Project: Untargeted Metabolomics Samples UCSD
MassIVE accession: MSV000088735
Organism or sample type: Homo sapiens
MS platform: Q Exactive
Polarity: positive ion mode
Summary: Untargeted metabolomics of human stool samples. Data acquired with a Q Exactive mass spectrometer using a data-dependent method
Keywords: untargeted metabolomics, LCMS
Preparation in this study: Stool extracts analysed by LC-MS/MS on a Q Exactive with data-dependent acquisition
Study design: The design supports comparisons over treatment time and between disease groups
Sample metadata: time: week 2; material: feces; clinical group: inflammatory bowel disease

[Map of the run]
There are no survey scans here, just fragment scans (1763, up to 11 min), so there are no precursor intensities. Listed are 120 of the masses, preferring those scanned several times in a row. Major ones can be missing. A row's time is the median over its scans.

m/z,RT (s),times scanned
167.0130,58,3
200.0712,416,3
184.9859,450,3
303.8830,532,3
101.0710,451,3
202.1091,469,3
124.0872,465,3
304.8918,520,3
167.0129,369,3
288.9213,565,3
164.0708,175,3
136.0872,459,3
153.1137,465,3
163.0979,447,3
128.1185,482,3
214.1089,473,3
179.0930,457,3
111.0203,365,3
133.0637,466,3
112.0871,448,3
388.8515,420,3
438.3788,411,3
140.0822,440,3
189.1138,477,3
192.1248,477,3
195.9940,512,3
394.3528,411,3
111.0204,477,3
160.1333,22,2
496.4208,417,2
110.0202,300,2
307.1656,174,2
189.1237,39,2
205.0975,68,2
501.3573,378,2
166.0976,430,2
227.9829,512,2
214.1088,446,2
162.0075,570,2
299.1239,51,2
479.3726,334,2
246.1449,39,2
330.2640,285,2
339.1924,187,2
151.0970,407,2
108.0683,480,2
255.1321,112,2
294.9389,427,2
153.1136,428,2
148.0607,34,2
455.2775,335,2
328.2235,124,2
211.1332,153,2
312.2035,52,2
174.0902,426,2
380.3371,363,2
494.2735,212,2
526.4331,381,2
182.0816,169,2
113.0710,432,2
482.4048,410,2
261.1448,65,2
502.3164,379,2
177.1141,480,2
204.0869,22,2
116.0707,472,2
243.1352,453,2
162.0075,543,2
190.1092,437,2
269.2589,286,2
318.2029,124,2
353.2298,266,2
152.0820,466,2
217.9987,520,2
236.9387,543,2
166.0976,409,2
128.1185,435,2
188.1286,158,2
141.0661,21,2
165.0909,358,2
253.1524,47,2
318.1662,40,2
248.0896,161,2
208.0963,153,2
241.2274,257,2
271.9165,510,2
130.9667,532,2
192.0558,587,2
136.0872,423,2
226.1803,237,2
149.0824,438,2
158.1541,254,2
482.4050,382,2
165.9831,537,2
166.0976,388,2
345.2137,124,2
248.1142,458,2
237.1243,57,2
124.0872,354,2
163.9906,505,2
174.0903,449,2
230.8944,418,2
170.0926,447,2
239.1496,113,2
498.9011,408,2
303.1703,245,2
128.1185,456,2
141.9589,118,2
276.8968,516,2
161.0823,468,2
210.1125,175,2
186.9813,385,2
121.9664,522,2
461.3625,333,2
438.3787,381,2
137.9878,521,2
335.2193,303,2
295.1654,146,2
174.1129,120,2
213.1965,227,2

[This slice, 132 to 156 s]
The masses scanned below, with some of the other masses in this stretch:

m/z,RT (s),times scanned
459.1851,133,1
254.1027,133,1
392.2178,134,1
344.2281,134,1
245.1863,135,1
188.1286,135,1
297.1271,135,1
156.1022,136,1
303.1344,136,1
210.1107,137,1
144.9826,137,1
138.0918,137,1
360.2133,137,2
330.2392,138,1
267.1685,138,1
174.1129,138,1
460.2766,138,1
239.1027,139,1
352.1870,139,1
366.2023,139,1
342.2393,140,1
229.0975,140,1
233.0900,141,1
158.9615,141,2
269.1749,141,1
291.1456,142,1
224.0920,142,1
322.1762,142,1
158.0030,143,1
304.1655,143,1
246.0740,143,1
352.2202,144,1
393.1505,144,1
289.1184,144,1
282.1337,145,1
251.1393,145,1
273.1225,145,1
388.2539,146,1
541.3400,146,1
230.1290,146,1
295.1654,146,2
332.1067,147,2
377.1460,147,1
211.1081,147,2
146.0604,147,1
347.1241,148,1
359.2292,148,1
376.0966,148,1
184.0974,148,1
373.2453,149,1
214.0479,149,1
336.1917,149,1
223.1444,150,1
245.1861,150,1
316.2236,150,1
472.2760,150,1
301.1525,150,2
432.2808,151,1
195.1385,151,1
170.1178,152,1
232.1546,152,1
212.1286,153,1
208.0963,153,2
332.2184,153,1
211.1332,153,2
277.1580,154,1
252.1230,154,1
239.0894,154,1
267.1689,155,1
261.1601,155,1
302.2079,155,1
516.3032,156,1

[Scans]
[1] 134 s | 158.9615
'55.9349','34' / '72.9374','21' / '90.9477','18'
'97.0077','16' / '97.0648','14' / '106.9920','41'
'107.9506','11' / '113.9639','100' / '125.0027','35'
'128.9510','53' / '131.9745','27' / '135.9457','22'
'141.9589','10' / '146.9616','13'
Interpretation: Reads as salt cluster ion.

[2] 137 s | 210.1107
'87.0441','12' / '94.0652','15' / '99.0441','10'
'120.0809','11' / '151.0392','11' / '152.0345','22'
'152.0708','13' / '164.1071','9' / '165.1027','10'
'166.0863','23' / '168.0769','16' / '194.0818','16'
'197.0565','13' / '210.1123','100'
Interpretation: Low-mass fragments fit 168.0769 C7H10N3O2+, 165.1027 C9H13N2O+, 164.1071 C10H14NO+, 152.0708 C8H10NO2+, 120.0809 C8H10N+, 99.0441 C5H7O2+, 94.0652 C6H8N+, 87.0441 C4H7O2+. Formula: undetermined. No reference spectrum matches.

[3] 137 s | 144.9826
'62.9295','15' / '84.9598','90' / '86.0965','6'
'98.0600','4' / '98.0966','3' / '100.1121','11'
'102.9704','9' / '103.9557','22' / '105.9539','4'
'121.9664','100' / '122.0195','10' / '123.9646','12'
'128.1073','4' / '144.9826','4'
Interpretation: Reads as inorganic or metal-containing ion.

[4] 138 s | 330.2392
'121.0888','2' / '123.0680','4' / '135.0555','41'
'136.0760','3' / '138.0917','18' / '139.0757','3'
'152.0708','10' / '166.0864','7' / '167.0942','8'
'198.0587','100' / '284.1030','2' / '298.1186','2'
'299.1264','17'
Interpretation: Composition C16H32N3O4+; not identified further. A better scan would help confirm this. Some main peaks are unassigned, so the spectrum may be mixed.

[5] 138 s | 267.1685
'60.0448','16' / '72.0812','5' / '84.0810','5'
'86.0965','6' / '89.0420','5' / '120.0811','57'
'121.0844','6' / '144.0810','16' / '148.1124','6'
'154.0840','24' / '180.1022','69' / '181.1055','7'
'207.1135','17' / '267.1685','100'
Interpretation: C12H24N2NaO3+; most likely C12H24N2O3 as [M+Na]+. No structure assigned. Likely class: Carboxylic acids and derivatives.
Annotated peaks:
- 267.1685 precursor
- 180.1022 C10H14NO2+
- 154.0840 C6H13NNaO2+ (loss of C6H11NO)
- 148.1124 C10H14N+
- 144.0810 C10H10N+
- 120.0811 C8H10N+
- 86.0965 C5H12N+ (loss of C7H12NNaO3)
- 84.0810 C5H10N+ (loss of C7H14NNaO3)
- 72.0812 C4H10N+ (loss of C8H14NNaO3)
- 60.0448 C2H6NO+
Possible structures for C12H24N2O3 [M+Na]+ (probability):
- Leucylleucine, CC(C)CC(N)C(=O)NC(CC(C)C)C(=O)O, p=14%
- H-Ile-Leu-OH, CCC(C)C(N)C(=O)NC(CC(C)C)C(=O)O, p=10%
- Isoleucylisoleucine, CCC(C)C(N)C(=O)NC(C(=O)O)C(C)CC, p=6%
- H-Leu-Ile-OH, CCC(C)C(NC(=O)C(N)CC(C)C)C(=O)O, p=3%
- none of these, p=67%

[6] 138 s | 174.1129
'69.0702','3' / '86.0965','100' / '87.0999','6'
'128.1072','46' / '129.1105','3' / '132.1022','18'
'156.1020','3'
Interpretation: Neutral formula C8H15NO3 ([M+H]+); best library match N-acetyl-l-leucine, SMILES CC(=O)NC(CC(C)C)C(=O)O. Ambiguous: N-Acetyl-D-allo-isoleucine (CCC(C)C(NC(C)=O)C(=O)O) fits too. Belongs to Organic acids and derivatives / Carboxylic acids and derivatives.
Annotated peaks:
- 156.1020 C8H14NO2+ (loss of H2O)
- 132.1022 C6H14NO2+ (loss of C2H2O)
- 128.1072 C7H14NO+ (loss of CH2O2)
- 86.0965 C5H12N+ (loss of C3H4O3)

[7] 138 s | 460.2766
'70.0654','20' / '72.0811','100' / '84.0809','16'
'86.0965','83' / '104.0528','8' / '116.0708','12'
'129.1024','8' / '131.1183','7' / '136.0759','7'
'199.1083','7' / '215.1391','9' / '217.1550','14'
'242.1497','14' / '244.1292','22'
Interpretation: C20H38N5O7+; most likely C20H37N5O7 as [M+H]+. No structure assigned. A better scan would help confirm this.
Annotated peaks:
- 244.1292 C10H18N3O4+
- 242.1497 C11H20N3O3+
- 217.1550 C10H21N2O3+
- 215.1391 C10H19N2O3+
- 199.1083 C9H15N2O3+
- 136.0759 C8H10NO+
- 131.1183 C6H15N2O+
- 129.1024 C6H13N2O+
- 116.0708 C5H10NO2+
- 86.0965 C5H12N+
- 84.0809 C5H10N+
- 72.0811 C4H10N+
- 70.0654 C4H8N+

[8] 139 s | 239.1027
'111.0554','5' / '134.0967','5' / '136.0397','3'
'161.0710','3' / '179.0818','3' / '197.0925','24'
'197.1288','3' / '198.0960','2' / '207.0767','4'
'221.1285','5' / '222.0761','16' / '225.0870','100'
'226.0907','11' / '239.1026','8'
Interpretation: C11H15N2O4+; most likely C11H14N2O4 as [M+H]+. No structure assigned.
Annotated peaks:
- 239.1026 precursor
- 225.0870 C10H13N2O4+ (loss of CH2)
- 222.0761 C11H12NO4+ (loss of NH3)
- 207.0767 C10H11N2O3+ (loss of CH4O)
- 197.0925 C9H13N2O3+ (loss of C2H2O)
- 134.0967 C9H12N+ (loss of C2H3NO4)
- 111.0554 C5H7N2O+ (loss of C6H8O3)

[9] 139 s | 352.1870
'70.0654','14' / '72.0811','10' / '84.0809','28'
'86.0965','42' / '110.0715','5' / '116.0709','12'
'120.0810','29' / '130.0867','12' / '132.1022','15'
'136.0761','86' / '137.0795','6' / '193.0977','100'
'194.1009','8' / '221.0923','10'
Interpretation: C17H26N3O5+; most likely C17H25N3O5 as [M+H]+. No structure assigned.
Annotated peaks:
- 221.0923 C11H13N2O3+ (loss of C6H13NO2)
- 193.0977 C10H13N2O2+ (loss of C7H13NO3)
- 136.0761 C8H10NO+
- 132.1022 C6H14NO2+
- 130.0867 C6H12NO2+
- 120.0810 C8H10N+
- 116.0709 C5H10NO2+
- 110.0715 C5H8N3+
- 86.0965 C5H12N+
- 84.0809 C5H10N+
- 72.0811 C4H10N+
- 70.0654 C4H8N+
Possible structures for C17H25N3O5 [M+H]+ (probability):
- Gly-Tyr-Leu, CC(C)CC(NC(=O)C(Cc1ccc(O)cc1)NC(=O)CN)C(=O)O, p=23%
- Gly-Tyr-Ile, CCC(C)C(NC(=O)C(Cc1ccc(O)cc1)NC(=O)CN)C(=O)O, p=17%
- none of these, p=60%

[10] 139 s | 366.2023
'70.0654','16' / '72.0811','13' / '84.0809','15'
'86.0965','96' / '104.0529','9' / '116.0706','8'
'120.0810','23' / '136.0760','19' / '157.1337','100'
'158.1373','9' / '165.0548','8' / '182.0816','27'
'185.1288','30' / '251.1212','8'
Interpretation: C18H28N3O5+; most likely C18H27N3O5 as [M+H]+. No structure assigned. Likely class: Polypeptides.
Annotated peaks:
- 185.1288 C9H17N2O2+ (loss of C9H11NO3)
- 182.0816 C9H12NO3+ (loss of C9H16N2O2)
- 165.0548 C9H9O3+
- 157.1337 C8H17N2O+
- 136.0760 C8H10NO+
- 120.0810 C8H10N+
- 116.0706 C5H10NO2+
- 86.0965 C5H12N+
- 84.0809 C5H10N+
- 72.0811 C4H10N+
- 70.0654 C4H8N+
Possible structures for C18H27N3O5 [M+H]+ (probability):
- Ile-Ala-Tyr, CCC(C)C(N)C(=O)NC(C)C(=O)NC(Cc1ccc(O)cc1)C(=O)O, p=17%
- Ala-Ile-Tyr, CCC(C)C(NC(=O)C(C)N)C(=O)NC(Cc1ccc(O)cc1)C(=O)O, p=10%
- Leu-Ala-Tyr, CC(C)CC(N)C(=O)NC(C)C(=O)NC(Cc1ccc(O)cc1)C(=O)O, p=6%
- none of these, p=67%

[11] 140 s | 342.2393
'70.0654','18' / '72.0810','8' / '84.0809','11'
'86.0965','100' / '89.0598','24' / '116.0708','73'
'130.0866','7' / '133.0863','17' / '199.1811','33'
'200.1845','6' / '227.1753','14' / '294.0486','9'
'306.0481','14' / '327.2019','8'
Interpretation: C17H32N3O4+; most likely C17H31N3O4 as [M+H]+. No structure assigned.
Annotated peaks:
- 227.1753 C12H23N2O2+ (loss of C5H9NO2)
- 199.1811 C11H23N2O+ (loss of C6H9NO3)
- 130.0866 C6H12NO2+
- 116.0708 C5H10NO2+
- 86.0965 C5H12N+
- 84.0809 C5H10N+
- 72.0810 C4H10N+
- 70.0654 C4H8N+
Possible structures for C17H31N3O4 [M+H]+ (probability):
- Ile-Ile-Pro, CCC(C)C(N)C(=O)NC(C(=O)N1CCCC1C(=O)O)C(C)CC, p=6%
- Ile-Leu-Pro, CCC(C)C(N)C(=O)NC(CC(C)C)C(=O)N1CCCC1C(=O)O, p=3%
- Leu-Ile-Pro, CCC(C)C(NC(=O)C(N)CC(C)C)C(=O)N1CCCC1C(=O)O, p=3%
- none of these, p=88%

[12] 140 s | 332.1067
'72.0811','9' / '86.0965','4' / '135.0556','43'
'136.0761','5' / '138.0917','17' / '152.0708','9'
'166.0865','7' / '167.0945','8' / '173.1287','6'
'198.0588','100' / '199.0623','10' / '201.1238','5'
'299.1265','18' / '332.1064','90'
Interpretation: C16H18N3O3S+; most likely C16H17N3O3S as [M+H]+. No structure assigned.
Annotated peaks:
- 332.1064 precursor
- 299.1265 C16H17N3O3+•
- 198.0588 C9H12NO2S+ (loss of C7H6N2O)
- 166.0865 C9H12NO2+ (loss of C7H6N2OS)
- 152.0708 C8H10NO2+ (loss of C8H8N2OS)
- 138.0917 C8H12NO+ (loss of C8H6N2O2S)
- 136.0761 C8H10NO+ (loss of C8H8N2O2S)
- 135.0556 C7H7N2O+ (loss of C9H11NO2S)
- 86.0965 C5H12N+
- 72.0811 C4H10N+
Possible structures for C16H17N3O3S [M+H]+ (probability):
- COc1c(CO)cnc(CSc2nc3ccc(O)cc3[nH]2)c1C (in silico), p=15%
- COc1c(C)cnc(CSc2nc3ccc(O)cc3[nH]2)c1OC, p=8%
- none of these, p=77%

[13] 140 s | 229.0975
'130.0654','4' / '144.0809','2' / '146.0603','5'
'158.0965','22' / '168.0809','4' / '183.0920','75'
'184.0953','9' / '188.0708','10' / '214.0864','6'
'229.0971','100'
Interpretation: Tentatively CC1=NC(C(=O)O)Cc2c1[nH]c1ccccc21 (C13H12N2O2, [M+H]+).
Annotated peaks:
- 229.0971 precursor
- 188.0708 C11H10NO2+ (loss of C2H3N)
- 183.0920 C12H11N2+ (loss of CH2O2)
- 168.0809 C12H10N+ (loss of CH3NO2)
- 158.0965 C11H12N+ (loss of C2HNO2)
- 146.0603 C9H8NO+ (loss of C4H5NO)
- 130.0654 C9H8N+ (loss of C4H5NO2)
Possible structures for C13H12N2O2 [M+H]+ (probability):
- CC1=NC(C(=O)O)Cc2c1[nH]c1ccccc21, p=56%
- none of these, p=44%

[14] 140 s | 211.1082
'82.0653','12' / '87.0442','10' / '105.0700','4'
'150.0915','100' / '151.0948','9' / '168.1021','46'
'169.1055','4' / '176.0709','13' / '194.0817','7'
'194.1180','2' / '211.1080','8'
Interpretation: C10H15N2O3+; most likely C10H14N2O3 as [M+H]+. No structure assigned.
Annotated peaks:
- 211.1080 precursor
- 194.0817 C10H12NO3+ (loss of NH3)
- 176.0709 C10H10NO2+ (loss of H2O + NH3)
- 168.1021 C9H14NO2+ (loss of HNCO)
- 150.0915 C9H12NO+ (loss of CH3NO2)
- 87.0442 C4H7O2+ (loss of C6H8N2O)
- 82.0653 C5H8N+ (loss of C5H7NO3)

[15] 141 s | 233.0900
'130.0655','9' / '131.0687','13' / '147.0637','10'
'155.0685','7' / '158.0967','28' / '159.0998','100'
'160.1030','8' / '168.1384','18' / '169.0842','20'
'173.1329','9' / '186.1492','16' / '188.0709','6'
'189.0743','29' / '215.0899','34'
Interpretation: Composition C10H14N2NaO3+; not identified further. This ion alone may not settle the call. Some main peaks are unassigned, so the spectrum may be mixed.

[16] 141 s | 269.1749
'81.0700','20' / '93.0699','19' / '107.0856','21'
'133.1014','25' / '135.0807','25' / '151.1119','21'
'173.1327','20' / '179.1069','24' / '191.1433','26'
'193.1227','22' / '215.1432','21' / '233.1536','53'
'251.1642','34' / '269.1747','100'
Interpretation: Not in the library, but it fragments like Verrucarol (CC1=CC2OC3CC(O)C(C)(C2(CO)CC1)C31CO1) offset by +2.0157 = +H2. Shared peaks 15, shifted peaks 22. That gives C15H24O4 ([M+H]+). Suggests two more hydrogens (a reduced form). The link is tentative.
Annotated peaks:
- 269.1747 precursor
- 251.1642 C15H23O3+ (loss of H2O)
- 233.1536 C15H21O2+ (loss of 2 H2O)
- 215.1432 C15H19O+ (loss of 3 H2O)
- 191.1433 C13H19O+ (loss of C2H6O3)
- 173.1327 C13H17+
- 135.0807 C9H11O+ (loss of C6H14O3)
- 133.1014 C10H13+ (loss of C5H12O4)
- 107.0856 C8H11+ (loss of C7H14O4)
- 93.0699 C7H9+ (loss of C8H16O4)
- 81.0700 C6H9+ (loss of C9H16O4)

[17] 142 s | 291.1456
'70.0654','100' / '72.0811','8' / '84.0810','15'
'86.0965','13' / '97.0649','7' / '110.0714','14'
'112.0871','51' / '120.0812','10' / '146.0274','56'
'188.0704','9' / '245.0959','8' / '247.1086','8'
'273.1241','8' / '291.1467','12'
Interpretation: Low-mass fragments fit 120.0812 C8H10N+, 112.0871 C5H10N3+, 110.0714 C5H8N3+, 97.0649 C6H9O+, 86.0965 C5H12N+, 84.0810 C5H10N+, 72.0811 C4H10N+, 70.0654 C4H8N+. Formula: undetermined. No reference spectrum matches.

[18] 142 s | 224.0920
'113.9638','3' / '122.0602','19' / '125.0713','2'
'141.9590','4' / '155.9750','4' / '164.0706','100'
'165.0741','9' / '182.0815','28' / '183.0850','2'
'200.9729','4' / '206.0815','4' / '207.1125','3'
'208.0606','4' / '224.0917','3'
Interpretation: C11H14NO4+; most likely C11H13NO4 as [M+H]+. No structure assigned. Likely class: Phenylpropanoic acids.
Annotated peaks:
- 224.0917 precursor
- 182.0815 C9H12NO3+ (loss of C2H2O)
- 164.0706 C9H10NO2+ (loss of C2H4O2)
- 122.0602 C7H8NO+ (loss of C4H6O3)
Possible structures for C11H13NO4 [M+H]+ (probability):
- 3-(3-acetamido-4-hydroxyphenyl)propanoic acid, CC(=O)Nc1cc(CCC(=O)O)ccc1O, p=26%
- none of these, p=74%

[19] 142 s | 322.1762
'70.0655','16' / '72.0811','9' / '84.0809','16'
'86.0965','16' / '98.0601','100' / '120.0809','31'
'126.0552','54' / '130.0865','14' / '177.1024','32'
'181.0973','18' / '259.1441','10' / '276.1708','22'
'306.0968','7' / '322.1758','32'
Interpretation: C16H24N3O4+; most likely C16H23N3O4 as [M+H]+. No structure assigned.
Annotated peaks:
- 322.1758 precursor
- 276.1708 C15H22N3O2+ (loss of CH2O2)
- 259.1441 C15H19N2O2+ (loss of CH5NO2)
- 181.0973 C9H13N2O2+ (loss of C7H11NO2)
- 177.1024 C10H13N2O+ (loss of C6H11NO3)
- 130.0865 C6H12NO2+ (loss of C10H12N2O2)
- 126.0552 C6H8NO2+ (loss of C10H16N2O2)
- 120.0809 C8H10N+
- 98.0601 C5H8NO+
- 86.0965 C5H12N+
- 84.0809 C5H10N+
- 72.0811 C4H10N+
- 70.0655 C4H8N+

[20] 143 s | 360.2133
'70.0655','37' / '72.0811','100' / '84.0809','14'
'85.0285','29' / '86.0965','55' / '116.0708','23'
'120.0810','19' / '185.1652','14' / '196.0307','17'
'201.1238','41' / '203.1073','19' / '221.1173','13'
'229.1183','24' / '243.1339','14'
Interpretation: C16H30N3O6+; most likely C16H29N3O6 as [M+H]+. No structure assigned. A better scan would help confirm this.
Annotated peaks:
- 243.1339 C11H19N2O4+ (loss of C5H11NO2)
- 229.1183 C10H17N2O4+ (loss of C6H13NO2)
- 221.1173 C13H17O3+
- 203.1073 C13H15O2+
- 201.1238 C9H17N2O3+ (loss of C7H13NO3)
- 185.1652 C10H21N2O+ (loss of C6H9NO5)
- 120.0810 C8H10N+
- 116.0708 C5H10NO2+
- 86.0965 C5H12N+
- 85.0285 C4H5O2+
- 84.0809 C5H10N+
- 72.0811 C4H10N+
- 70.0655 C4H8N+
Possible structures for C16H29N3O6 [M+H]+ (probability):
- Glu-Ile-Val, CCC(C)C(NC(=O)C(N)CCC(=O)O)C(=O)NC(C(=O)O)C(C)C, p=28%
- Glu-Leu-Val, CC(C)CC(NC(=O)C(N)CCC(=O)O)C(=O)NC(C(=O)O)C(C)C, p=7%
- none of these, p=65%

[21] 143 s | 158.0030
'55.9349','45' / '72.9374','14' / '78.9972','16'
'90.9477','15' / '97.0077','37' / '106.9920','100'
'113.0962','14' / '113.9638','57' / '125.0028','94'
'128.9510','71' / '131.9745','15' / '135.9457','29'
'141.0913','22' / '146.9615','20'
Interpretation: Probably not a sample metabolite as such: iron adduct ion, FeC5H10O2+. A better scan would help confirm this.

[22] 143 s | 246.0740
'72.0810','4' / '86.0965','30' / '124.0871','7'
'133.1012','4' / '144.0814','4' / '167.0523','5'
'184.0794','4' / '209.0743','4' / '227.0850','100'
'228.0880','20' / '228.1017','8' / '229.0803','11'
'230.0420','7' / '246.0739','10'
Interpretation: Elutes with scan 18, and together they fit one molecule, C11H13NO4, as [M+H]+ there and [M+Na]+ here. So this ion is probably C11H13NNaO4+.

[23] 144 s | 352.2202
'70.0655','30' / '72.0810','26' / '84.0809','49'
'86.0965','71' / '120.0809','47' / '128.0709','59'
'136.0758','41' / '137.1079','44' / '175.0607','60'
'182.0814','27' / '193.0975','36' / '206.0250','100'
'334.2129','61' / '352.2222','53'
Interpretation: C16H31N3NaO4+; most likely C16H31N3O4 as [M+Na]+. No structure assigned. A better scan would help confirm this.
Annotated peaks:
- 352.2222 precursor
- 193.0975 C10H13N2O2+
- 182.0814 C9H12NO3+
- 137.1079 C8H13N2+
- 136.0758 C8H10NO+
- 128.0709 C6H10NO2+
- 120.0809 C8H10N+
- 86.0965 C5H12N+
- 84.0809 C5H10N+
- 72.0810 C4H10N+
- 70.0655 C4H8N+

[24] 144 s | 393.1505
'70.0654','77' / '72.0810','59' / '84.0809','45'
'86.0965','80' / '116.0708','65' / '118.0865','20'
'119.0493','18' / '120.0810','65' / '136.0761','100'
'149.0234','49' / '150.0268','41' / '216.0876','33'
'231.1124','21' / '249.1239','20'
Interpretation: Ranked ion formulas (unconfirmed): C15H25N2O10+, score 0.88. The first would be C15H24N2O10 as [M+H]+. If C15H25N2O10+: assigned product ions: 249.1239 C13H17N2O3+, 231.1124 C13H15N2O2+, 216.0876 C9H14NO5+, 149.0234 C8H5O3+, 136.0761 C8H10NO+, 120.0810 C8H10N+, 119.0493 C8H7O+, 118.0865 C5H12NO2+, 116.0708 C5H10NO2+, 86.0965 C5H12N+, 84.0809 C5H10N+, 72.0810 C4H10N+, 70.0654 C4H8N+. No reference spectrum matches.

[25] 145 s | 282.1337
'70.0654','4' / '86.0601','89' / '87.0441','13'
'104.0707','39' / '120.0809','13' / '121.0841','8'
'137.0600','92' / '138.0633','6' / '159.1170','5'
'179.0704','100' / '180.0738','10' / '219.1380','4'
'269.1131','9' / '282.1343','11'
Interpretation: C14H20NO5+; most likely C14H19NO5 as [M+H]+. No structure assigned.
Annotated peaks:
- 282.1343 precursor
- 179.0704 C10H11O3+ (loss of C4H9NO2)
- 159.1170 C12H15+ (loss of C2H5NO5)
- 137.0600 C8H9O2+ (loss of C6H11NO3)
- 120.0809 C8H10N+ (loss of C6H10O5)
- 104.0707 C4H10NO2+ (loss of C10H10O3)
- 87.0441 C4H7O2+ (loss of C10H13NO3)
- 86.0601 C4H8NO+ (loss of C10H12O4)
- 70.0654 C4H8N+
Possible structures for C14H19NO5 [M+H]+ (probability):
- COc1cc(CCC(=O)NCCCC(=O)O)ccc1O, p=48%
- none of these, p=52%

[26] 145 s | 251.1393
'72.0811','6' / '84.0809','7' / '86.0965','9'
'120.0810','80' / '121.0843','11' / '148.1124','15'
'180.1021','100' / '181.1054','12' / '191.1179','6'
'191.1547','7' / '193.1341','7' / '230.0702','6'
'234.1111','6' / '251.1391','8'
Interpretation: C13H19N2O3+; most likely C13H18N2O3 as [M+H]+. No structure assigned. Likely class: Carboxylic acids and derivatives.
Annotated peaks:
- 251.1391 precursor
- 193.1341 C11H17N2O+ (loss of C2H2O2)
- 191.1179 C11H15N2O+ (loss of C2H4O2)
- 180.1021 C10H14NO2+ (loss of C3H5NO)
- 148.1124 C10H14N+ (loss of C3H5NO3)
- 120.0810 C8H10N+ (loss of C5H9NO3)
- 86.0965 C5H12N+ (loss of C8H7NO3)
- 84.0809 C5H10N+ (loss of C8H9NO3)
- 72.0811 C4H10N+ (loss of C9H9NO3)
Possible structures for C13H18N2O3 [M+H]+ (probability):
- COC(=O)C(Cc1ccccc1)NC(=O)C(C)N, p=18%
- none of these, p=82%

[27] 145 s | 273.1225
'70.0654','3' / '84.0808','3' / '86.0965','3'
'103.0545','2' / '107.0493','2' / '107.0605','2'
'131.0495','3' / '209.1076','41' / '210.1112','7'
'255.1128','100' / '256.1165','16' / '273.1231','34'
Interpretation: C15H17N2O3+; most likely C15H16N2O3 as [M+H]+. No structure assigned. Likely class: Carboxylic acids and derivatives.
Annotated peaks:
- 273.1231 precursor
- 255.1128 C15H15N2O2+ (loss of H2O)
- 209.1076 C14H13N2+ (loss of CH2O2 + H2O)

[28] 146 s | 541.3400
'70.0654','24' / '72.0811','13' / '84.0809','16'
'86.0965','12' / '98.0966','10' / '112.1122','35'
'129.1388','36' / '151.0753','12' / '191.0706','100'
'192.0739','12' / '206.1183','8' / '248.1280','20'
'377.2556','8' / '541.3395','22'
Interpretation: C30H45N4O5+; most likely C30H44N4O5 as [M+H]+. No structure assigned.
Annotated peaks:
- 541.3395 precursor
- 377.2556 C20H33N4O3+ (loss of C10H12O2)
- 248.1280 C14H18NO3+
- 206.1183 C12H16NO2+
- 191.0706 C11H11O3+
- 151.0753 C9H11O2+
- 129.1388 C7H17N2+
- 112.1122 C7H14N+
- 98.0966 C6H12N+
- 86.0965 C5H12N+
- 84.0809 C5H10N+
- 72.0811 C4H10N+
- 70.0654 C4H8N+

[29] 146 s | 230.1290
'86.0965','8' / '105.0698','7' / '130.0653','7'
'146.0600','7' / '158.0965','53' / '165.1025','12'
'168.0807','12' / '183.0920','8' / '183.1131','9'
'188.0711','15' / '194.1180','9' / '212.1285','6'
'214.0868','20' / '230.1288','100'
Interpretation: Tentative composition C13H16N3O+.
Annotated peaks:
- 230.1288 precursor
- 183.0920 C12H11N2+ (loss of CH5NO)
- 168.0807 C12H10N+ (loss of CH6N2O)
- 165.1025 C9H13N2O+ (loss of C4H3N)
- 158.0965 C11H12N+ (loss of C2H4N2O)
- 146.0600 C9H8NO+ (loss of C4H8N2)
- 130.0653 C9H8N+ (loss of C4H8N2O)
- 105.0698 C8H9+ (loss of C5H7N3O)
- 86.0965 C5H12N+ (loss of C8H4N2O)

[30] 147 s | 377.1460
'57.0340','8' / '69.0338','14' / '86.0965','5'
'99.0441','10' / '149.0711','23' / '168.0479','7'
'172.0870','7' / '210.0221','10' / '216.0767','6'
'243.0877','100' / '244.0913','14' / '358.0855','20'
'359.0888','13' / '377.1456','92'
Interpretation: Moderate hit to Riboflavin, Cc1cc2nc3c(O)nc(=O)nc-3n(CC(O)C(O)C(O)CO)c2cc1C; C17H20N4O6 as [M+H]+. The formula is firmer than the structure.
Annotated peaks:
- 377.1456 precursor
- 216.0767 C11H10N3O2+ (loss of C6H11NO4)
- 172.0870 C10H10N3+
- 99.0441 C5H7O2+
- 69.0338 C4H5O+
- 57.0340 C3H5O+

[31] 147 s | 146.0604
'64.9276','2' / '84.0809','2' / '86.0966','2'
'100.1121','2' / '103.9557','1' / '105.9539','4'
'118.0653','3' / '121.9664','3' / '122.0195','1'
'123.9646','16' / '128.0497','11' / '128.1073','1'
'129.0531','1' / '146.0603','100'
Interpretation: Tentative composition C9H8NO+.

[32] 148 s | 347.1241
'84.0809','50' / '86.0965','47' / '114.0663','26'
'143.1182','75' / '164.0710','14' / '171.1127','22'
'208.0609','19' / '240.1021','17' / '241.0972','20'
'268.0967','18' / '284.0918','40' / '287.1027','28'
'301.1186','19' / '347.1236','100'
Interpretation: C17H19N2O6+; most likely C17H18N2O6 as [M+H]+. No structure assigned.
Annotated peaks:
- 347.1236 precursor
- 301.1186 C16H17N2O4+ (loss of CH2O2)
- 287.1027 C15H15N2O4+ (loss of C2H4O2)
- 284.0918 C16H14NO4+ (loss of CH5NO2)
- 268.0967 C16H14NO3+ (loss of CH5NO3)
- 241.0972 C14H13N2O2+ (loss of C3H6O4)
- 240.1021 C15H14NO2+ (loss of C2H5NO4)
- 208.0609 C10H10NO4+ (loss of C7H9NO2)
- 164.0710 C9H10NO2+ (loss of C8H9NO4)
- 86.0965 C5H12N+
- 84.0809 C5H10N+

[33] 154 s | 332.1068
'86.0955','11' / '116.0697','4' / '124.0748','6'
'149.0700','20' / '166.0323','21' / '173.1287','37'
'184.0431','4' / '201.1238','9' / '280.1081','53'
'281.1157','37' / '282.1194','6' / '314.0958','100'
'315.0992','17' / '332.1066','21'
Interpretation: C16H18N3O3S+; most likely C16H17N3O3S as [M+H]+. No structure assigned. Likely class: Benzimidazoles.
Annotated peaks:
- 332.1066 precursor
- 314.0958 C16H16N3O2S+ (loss of H2O)
- 281.1157 C16H15N3O2+•
- 280.1081 C16H14N3O2+
- 166.0323 C8H8NOS+ (loss of C8H10N2O2)
Possible structures for C16H17N3O3S [M+H]+ (probability):
- COc1ccc2nc(SCc3[nH]cc(C)c(=O)c3CO)[nH]c2c1 (in silico), p=15%
- COc1ccc2nc(S(=O)Cc3[nH]cc(C)c(=O)c3C)[nH]c2c1, p=11%
- none of these, p=74%

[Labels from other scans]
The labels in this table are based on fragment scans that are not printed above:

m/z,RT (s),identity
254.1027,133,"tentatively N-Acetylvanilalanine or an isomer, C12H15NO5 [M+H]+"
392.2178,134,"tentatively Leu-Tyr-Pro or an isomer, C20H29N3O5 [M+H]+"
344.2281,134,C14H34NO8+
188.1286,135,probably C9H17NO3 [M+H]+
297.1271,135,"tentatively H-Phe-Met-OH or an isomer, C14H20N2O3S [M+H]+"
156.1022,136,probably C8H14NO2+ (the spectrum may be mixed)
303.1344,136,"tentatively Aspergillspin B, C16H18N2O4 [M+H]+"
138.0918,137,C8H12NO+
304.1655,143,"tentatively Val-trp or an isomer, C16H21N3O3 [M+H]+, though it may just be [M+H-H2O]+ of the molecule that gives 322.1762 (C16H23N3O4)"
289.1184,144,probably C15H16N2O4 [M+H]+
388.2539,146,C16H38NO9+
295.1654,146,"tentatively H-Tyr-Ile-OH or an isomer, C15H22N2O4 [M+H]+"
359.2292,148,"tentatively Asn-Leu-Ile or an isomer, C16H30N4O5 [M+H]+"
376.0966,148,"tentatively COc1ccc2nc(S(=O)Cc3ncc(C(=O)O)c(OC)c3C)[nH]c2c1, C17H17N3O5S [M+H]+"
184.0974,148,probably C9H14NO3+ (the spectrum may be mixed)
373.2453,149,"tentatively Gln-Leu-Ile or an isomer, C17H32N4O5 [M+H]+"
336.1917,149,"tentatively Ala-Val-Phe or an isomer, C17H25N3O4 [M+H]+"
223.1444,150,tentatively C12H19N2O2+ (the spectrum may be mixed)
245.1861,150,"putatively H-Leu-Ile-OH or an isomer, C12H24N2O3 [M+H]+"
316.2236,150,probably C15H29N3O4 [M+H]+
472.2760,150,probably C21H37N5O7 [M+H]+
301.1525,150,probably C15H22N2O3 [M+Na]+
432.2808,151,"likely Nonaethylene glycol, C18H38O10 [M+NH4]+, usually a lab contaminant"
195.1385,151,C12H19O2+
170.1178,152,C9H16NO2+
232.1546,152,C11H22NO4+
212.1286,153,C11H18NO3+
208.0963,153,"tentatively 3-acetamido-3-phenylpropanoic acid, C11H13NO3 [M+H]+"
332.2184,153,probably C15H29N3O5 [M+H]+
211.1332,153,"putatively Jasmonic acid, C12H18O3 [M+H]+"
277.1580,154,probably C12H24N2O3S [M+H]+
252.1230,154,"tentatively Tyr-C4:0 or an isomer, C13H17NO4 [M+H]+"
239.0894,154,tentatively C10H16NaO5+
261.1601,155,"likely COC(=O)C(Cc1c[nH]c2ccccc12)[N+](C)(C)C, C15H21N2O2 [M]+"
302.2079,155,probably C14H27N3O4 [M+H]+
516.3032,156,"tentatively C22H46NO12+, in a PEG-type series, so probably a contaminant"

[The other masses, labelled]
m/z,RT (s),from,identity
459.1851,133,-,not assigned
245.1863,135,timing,probably [M+H]+ of the molecule that gives 267.1685 (C12H24N2O3)
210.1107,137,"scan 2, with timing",probably [M+Na]+ of the molecule that gives 188.1286 (C9H17NO3)
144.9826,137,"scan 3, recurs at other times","probably an inorganic or metal-containing ion (perhaps background, or a peak's tail)"
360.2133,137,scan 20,probably C16H29N3O6 [M+H]+
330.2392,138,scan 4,probably C16H32N3O4+ (the spectrum may be mixed)
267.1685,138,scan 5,probably C12H24N2O3 [M+Na]+
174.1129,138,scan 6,"putatively N-acetyl-l-leucine or an isomer, C8H15NO3 [M+H]+"
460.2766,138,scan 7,probably C20H37N5O7 [M+H]+
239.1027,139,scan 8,probably C11H14N2O4 [M+H]+
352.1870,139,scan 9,probably C17H25N3O5 [M+H]+
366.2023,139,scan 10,probably C18H27N3O5 [M+H]+
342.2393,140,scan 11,probably C17H31N3O4 [M+H]+
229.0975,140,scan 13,"tentatively CC1=NC(C(=O)O)Cc2c1[nH]c1ccccc21, C13H12N2O2 [M+H]+"
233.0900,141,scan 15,probably C10H14N2NaO3+ (the spectrum may be mixed)
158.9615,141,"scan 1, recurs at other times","probably a salt cluster ion (perhaps background, or a peak's tail)"
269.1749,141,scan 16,probably C15H24O4 [M+H]+
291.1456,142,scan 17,not assigned
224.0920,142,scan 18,probably C11H13NO4 [M+H]+
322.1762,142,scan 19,probably C16H23N3O4 [M+H]+
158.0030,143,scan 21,probably an iron adduct ion
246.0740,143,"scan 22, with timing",probably [M+Na]+ of the molecule that gives 224.0920 (C11H13NO4)
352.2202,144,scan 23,probably C16H31N3O4 [M+Na]+
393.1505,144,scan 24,not assigned
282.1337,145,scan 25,probably C14H19NO5 [M+H]+
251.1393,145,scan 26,probably C13H18N2O3 [M+H]+
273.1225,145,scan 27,probably C15H16N2O3 [M+H]+
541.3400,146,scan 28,probably C30H44N4O5 [M+H]+
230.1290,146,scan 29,tentatively C13H16N3O+
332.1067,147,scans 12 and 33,probably C16H17N3O3S [M+H]+
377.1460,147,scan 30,"tentatively Riboflavin or an isomer, C17H20N4O6 [M+H]+"
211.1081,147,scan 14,probably C10H14N2O3 [M+H]+
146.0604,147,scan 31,tentatively C9H8NO+
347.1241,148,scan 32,probably C17H18N2O6 [M+H]+
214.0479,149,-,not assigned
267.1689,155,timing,probably [M+Na]+ of the molecule that gives 245.1861 (putatively H-Leu-Ile-OH or an isomer)

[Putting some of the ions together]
- At 135 s, 2 masses probably come from one molecule, C9H17NO3: 188.1286 [M+H]+ and 210.1107 [M+Na]+.
- At 138 s, 2 masses probably come from one molecule, C12H24N2O3: 267.1685 [M+Na]+ and 245.1863 [M+H]+.
- At 142 s, 2 masses probably come from one molecule, C11H13NO4: 224.0920 [M+H]+ and 246.0740 [M+Na]+.
- At 150 s, 2 masses probably come from one molecule, putatively H-Leu-Ile-OH or an isomer (C12H24N2O3): 245.1861 [M+H]+ and 267.1689 [M+Na]+.